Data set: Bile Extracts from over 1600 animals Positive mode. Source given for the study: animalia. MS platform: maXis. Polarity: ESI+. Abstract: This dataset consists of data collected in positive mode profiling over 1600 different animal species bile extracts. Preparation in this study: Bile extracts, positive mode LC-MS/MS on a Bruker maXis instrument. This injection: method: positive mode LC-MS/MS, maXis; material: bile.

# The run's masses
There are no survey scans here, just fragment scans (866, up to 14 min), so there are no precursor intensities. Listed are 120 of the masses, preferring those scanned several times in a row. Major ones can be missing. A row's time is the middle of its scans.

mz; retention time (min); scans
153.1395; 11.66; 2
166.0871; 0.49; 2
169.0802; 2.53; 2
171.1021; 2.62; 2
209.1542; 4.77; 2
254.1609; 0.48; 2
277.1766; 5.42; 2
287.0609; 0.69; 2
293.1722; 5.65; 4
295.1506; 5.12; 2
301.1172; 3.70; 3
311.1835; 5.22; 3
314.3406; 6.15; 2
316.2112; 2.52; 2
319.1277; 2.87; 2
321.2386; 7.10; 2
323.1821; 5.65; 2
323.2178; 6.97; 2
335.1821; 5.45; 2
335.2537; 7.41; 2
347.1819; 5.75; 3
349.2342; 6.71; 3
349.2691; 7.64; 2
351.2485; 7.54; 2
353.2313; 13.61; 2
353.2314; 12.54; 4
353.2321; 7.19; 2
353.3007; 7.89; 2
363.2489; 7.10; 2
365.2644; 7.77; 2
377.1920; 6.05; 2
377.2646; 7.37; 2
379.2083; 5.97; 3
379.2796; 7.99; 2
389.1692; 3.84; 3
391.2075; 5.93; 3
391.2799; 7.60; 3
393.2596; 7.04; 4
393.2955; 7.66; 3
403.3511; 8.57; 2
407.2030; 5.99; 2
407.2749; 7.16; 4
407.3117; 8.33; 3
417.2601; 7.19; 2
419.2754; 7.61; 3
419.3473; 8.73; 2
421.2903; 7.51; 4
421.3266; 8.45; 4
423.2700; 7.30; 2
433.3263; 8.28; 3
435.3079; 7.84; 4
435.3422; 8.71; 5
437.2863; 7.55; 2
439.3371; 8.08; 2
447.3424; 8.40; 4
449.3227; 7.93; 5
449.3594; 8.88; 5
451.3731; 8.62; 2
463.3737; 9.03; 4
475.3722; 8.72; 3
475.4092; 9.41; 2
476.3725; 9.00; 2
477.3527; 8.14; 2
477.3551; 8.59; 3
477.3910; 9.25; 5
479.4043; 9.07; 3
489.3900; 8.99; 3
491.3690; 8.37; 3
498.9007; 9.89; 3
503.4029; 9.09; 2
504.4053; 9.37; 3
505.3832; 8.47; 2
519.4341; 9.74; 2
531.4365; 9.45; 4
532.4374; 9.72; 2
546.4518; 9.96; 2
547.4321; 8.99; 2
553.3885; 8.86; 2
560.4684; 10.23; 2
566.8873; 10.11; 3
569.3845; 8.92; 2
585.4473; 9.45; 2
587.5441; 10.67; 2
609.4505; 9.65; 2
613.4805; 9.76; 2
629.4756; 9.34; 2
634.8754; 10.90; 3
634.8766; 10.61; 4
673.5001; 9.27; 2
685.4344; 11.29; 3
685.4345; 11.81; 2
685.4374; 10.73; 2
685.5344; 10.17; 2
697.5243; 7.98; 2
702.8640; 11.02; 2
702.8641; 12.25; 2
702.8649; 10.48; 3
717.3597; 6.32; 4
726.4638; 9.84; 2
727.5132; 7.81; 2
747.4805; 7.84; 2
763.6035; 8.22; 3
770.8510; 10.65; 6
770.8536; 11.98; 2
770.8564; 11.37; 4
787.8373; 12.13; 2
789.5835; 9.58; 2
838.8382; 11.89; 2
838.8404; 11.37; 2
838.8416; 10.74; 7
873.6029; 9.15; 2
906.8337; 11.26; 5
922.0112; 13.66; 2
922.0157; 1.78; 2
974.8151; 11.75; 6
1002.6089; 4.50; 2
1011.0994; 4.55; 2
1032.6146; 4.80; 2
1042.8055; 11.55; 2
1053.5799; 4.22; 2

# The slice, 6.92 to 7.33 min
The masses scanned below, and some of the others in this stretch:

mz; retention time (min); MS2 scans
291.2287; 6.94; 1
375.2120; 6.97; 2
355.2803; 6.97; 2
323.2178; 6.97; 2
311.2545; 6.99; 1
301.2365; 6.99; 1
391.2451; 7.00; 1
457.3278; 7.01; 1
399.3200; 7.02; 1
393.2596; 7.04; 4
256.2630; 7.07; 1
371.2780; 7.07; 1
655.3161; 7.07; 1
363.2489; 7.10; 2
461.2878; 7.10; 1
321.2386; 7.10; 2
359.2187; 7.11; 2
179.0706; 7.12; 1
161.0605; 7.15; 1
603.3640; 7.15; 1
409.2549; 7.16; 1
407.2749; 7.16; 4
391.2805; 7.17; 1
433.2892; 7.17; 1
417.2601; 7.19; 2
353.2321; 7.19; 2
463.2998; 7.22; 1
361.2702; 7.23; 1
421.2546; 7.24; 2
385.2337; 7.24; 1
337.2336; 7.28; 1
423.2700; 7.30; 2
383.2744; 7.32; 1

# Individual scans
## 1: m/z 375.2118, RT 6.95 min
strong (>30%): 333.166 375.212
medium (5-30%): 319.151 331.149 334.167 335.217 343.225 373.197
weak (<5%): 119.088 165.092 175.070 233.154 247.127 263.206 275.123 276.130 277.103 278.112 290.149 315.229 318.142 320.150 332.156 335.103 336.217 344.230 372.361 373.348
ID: Losses from the precursor: C3H6 to 333.166, C4H8 to 319.151. Formula candidates: C17H31N2O7+ 0.14.

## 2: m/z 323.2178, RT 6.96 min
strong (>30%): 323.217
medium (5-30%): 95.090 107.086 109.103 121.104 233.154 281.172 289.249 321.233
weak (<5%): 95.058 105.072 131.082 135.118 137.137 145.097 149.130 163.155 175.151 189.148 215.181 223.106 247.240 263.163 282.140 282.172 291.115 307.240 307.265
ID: Losses from the precursor: C3H6 to 281.172. Fragments with one fitting formula: 163.155 C6H19N4O+, 135.118 C10H15+, 107.086 C8H11+.

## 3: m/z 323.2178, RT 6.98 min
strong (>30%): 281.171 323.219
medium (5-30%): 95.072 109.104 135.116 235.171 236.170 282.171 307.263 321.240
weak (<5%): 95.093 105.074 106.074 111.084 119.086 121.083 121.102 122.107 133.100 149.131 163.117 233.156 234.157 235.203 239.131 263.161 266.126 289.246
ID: Losses from the precursor: C3H6 to 281.171. Fragments with one fitting formula: 121.102 C9H13+, 119.086 C9H11+.

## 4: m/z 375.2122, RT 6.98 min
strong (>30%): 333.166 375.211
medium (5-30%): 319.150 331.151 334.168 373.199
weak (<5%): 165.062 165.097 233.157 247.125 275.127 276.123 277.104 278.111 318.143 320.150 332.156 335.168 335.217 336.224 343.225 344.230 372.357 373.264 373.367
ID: Losses from the precursor: C3H6 to 333.166, C4H8 to 319.150. Formula candidates: C17H31N2O7+ 0.13.

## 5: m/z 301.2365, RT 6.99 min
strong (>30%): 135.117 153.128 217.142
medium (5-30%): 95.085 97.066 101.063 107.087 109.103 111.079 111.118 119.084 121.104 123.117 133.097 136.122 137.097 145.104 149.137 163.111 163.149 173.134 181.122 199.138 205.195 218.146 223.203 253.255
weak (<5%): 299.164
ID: Ion C17H33O4+, likely [M+H]+ of C17H32O4; structure open.
Chance of each structure for C17H32O4 [M+H]+: dipropan-2-yl undecanedioate, CC(C)OC(=O)CCCCCCCCCC(=O)OC(C)C 0.39; 11-hexoxy-11-oxoundecanoic acid, CCCCCCOC(=O)CCCCCCCCCC(=O)O 0.03; other 0.58
Annotated peaks: 223.203: C15H27O+; 217.142: C11H21O4+; 205.195: C15H25+; 163.111: C11H15O+; 153.128: C10H17O+; 137.097: C9H13O+; 135.117: C10H15+; 123.117: C9H15+; 111.079: C7H11O+; 95.085: C7H11+

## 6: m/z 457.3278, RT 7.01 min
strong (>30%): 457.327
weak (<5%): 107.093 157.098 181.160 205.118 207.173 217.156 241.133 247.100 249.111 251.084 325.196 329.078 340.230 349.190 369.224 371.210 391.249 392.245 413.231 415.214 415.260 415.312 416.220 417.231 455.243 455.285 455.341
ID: Ion formula probably C27H46NaO4+. Another ion of the same compound would help confirm this.

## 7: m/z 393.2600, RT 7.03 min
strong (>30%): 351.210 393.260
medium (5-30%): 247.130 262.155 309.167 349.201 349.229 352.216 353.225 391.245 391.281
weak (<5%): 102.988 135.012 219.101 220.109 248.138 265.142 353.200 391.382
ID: Losses from the precursor: C3H6 to 351.210. Formula candidates: C18H37N2O7+ 0.13.

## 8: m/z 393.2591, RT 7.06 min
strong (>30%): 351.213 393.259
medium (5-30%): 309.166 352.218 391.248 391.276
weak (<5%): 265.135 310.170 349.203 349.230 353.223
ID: Losses from the precursor: C3H6 to 351.213. Formula candidates: C30H33+ 0.44.

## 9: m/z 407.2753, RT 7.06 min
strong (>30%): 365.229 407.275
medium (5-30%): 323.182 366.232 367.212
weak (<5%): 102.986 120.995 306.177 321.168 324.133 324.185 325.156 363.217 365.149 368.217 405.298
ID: Losses from the precursor: C3H6 to 365.229. Formula candidates: C19H39N2O7+ 0.11.

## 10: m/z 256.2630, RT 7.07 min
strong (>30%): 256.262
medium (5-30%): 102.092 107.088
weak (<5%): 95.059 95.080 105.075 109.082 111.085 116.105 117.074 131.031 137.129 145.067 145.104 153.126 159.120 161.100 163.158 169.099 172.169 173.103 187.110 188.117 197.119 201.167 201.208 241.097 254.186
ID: Ion formula probably C16H34NO+.

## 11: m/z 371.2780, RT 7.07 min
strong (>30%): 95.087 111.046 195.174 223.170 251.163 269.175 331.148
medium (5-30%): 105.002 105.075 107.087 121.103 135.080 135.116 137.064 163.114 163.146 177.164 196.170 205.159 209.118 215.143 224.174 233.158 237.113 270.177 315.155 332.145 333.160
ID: Ion formula probably C21H39O5+. Much of the strong signal is not assigned to this ion.

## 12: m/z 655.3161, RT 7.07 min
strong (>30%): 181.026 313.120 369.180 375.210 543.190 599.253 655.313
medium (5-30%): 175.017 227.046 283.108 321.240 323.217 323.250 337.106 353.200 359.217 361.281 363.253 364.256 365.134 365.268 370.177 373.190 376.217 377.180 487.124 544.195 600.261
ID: Losses from the precursor: C4H8 to 599.253. Formula candidates: C40H44N2NaO5+ 0.13.

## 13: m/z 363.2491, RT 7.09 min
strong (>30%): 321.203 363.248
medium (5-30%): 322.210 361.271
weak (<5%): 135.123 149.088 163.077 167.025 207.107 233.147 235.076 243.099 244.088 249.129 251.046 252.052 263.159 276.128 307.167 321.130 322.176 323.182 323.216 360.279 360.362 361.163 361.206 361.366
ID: Ion formula probably C20H36NaO4+.
Annotated peaks: 363.248: C20H36NaO4+ precursor; 321.203: C17H30NaO4+

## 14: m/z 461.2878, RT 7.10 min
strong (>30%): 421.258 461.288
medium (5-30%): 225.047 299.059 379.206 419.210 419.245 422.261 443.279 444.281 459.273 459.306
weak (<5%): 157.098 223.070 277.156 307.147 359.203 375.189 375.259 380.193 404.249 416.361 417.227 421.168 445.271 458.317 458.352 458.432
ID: Losses from the precursor: H2O to 443.279.

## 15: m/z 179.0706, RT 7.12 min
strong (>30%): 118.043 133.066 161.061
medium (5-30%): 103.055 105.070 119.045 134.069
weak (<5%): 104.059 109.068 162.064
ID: Losses from the precursor: CH2O2 to 133.066. Fragments with one fitting formula: 105.070 C8H9+, 103.055 C8H7+.

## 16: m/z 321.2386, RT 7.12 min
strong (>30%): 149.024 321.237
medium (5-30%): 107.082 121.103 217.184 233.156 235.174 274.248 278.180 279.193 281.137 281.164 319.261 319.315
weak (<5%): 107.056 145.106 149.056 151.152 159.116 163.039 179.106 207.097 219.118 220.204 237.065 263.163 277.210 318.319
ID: Losses from the precursor: C3H6 to 279.193.

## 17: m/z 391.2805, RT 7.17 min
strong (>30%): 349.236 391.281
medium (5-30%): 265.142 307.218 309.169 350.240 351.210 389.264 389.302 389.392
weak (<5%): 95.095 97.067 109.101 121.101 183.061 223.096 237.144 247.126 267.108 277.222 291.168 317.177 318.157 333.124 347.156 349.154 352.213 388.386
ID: Fragments with one fitting formula: 121.101 C9H13+, 109.101 C8H13+.

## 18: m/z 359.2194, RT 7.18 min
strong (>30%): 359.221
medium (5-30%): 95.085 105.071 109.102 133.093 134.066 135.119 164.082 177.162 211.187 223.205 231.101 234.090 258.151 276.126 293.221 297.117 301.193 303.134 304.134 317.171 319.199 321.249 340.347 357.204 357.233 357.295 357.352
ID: Losses from the precursor: C3H6 to 317.171. Fragments with one fitting formula: 109.102 C8H13+.

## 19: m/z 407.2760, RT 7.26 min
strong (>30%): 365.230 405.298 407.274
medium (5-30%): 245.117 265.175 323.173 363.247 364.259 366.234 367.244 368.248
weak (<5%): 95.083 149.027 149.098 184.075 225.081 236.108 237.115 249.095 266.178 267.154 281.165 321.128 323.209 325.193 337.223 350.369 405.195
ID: Ion formula probably C22H40NaO5+. Another ion of the same compound would help confirm this.
Annotated peaks: 407.274: C22H40NaO5+ precursor; 367.244: C19H36NaO5+; 365.230: C19H34NaO5+; 363.247: C20H36NaO4+; 267.154: C13H24NaO4+; 265.175: C14H26NaO3+

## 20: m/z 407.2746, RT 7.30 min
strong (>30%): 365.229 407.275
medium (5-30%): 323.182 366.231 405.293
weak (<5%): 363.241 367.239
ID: Losses from the precursor: C3H6 to 365.229. Formula candidates: C31H35+ 0.53. Assuming C31H35+: fragments: 367.239 C28H31+, 365.229 C28H29+, 323.182 C25H23+.

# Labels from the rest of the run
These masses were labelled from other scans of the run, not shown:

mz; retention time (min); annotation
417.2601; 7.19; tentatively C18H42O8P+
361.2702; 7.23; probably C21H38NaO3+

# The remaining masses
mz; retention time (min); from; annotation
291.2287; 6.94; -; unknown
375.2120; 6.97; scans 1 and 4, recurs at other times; unknown (perhaps background, or a peak's tail)
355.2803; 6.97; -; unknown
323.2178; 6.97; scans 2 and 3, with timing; probably [M+Na]+ of the molecule that gives 301.2365 (C17H32O4)
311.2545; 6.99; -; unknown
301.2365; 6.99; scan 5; probably C17H32O4 [M+H]+
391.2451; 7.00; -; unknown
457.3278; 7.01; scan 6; tentatively C27H46NaO4+
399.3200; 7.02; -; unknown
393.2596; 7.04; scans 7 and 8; unknown
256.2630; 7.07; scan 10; tentatively C16H34NO+
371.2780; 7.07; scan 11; tentatively C21H39O5+ (the spectrum may be mixed)
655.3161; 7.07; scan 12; unknown
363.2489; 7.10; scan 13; tentatively C20H36NaO4+
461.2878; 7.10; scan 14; unknown
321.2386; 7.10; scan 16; unknown
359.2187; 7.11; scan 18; unknown
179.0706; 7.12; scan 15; unknown
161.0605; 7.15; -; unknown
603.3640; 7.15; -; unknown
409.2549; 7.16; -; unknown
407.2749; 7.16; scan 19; tentatively C22H40NaO5+
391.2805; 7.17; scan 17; unknown
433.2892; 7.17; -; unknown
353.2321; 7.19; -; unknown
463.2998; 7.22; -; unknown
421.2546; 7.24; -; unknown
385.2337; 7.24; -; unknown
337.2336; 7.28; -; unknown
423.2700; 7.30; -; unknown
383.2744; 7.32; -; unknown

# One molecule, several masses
- At 6.99 min, 2 masses probably come from one molecule, C17H32O4: 301.2365 [M+H]+ and 323.2178 [M+Na]+.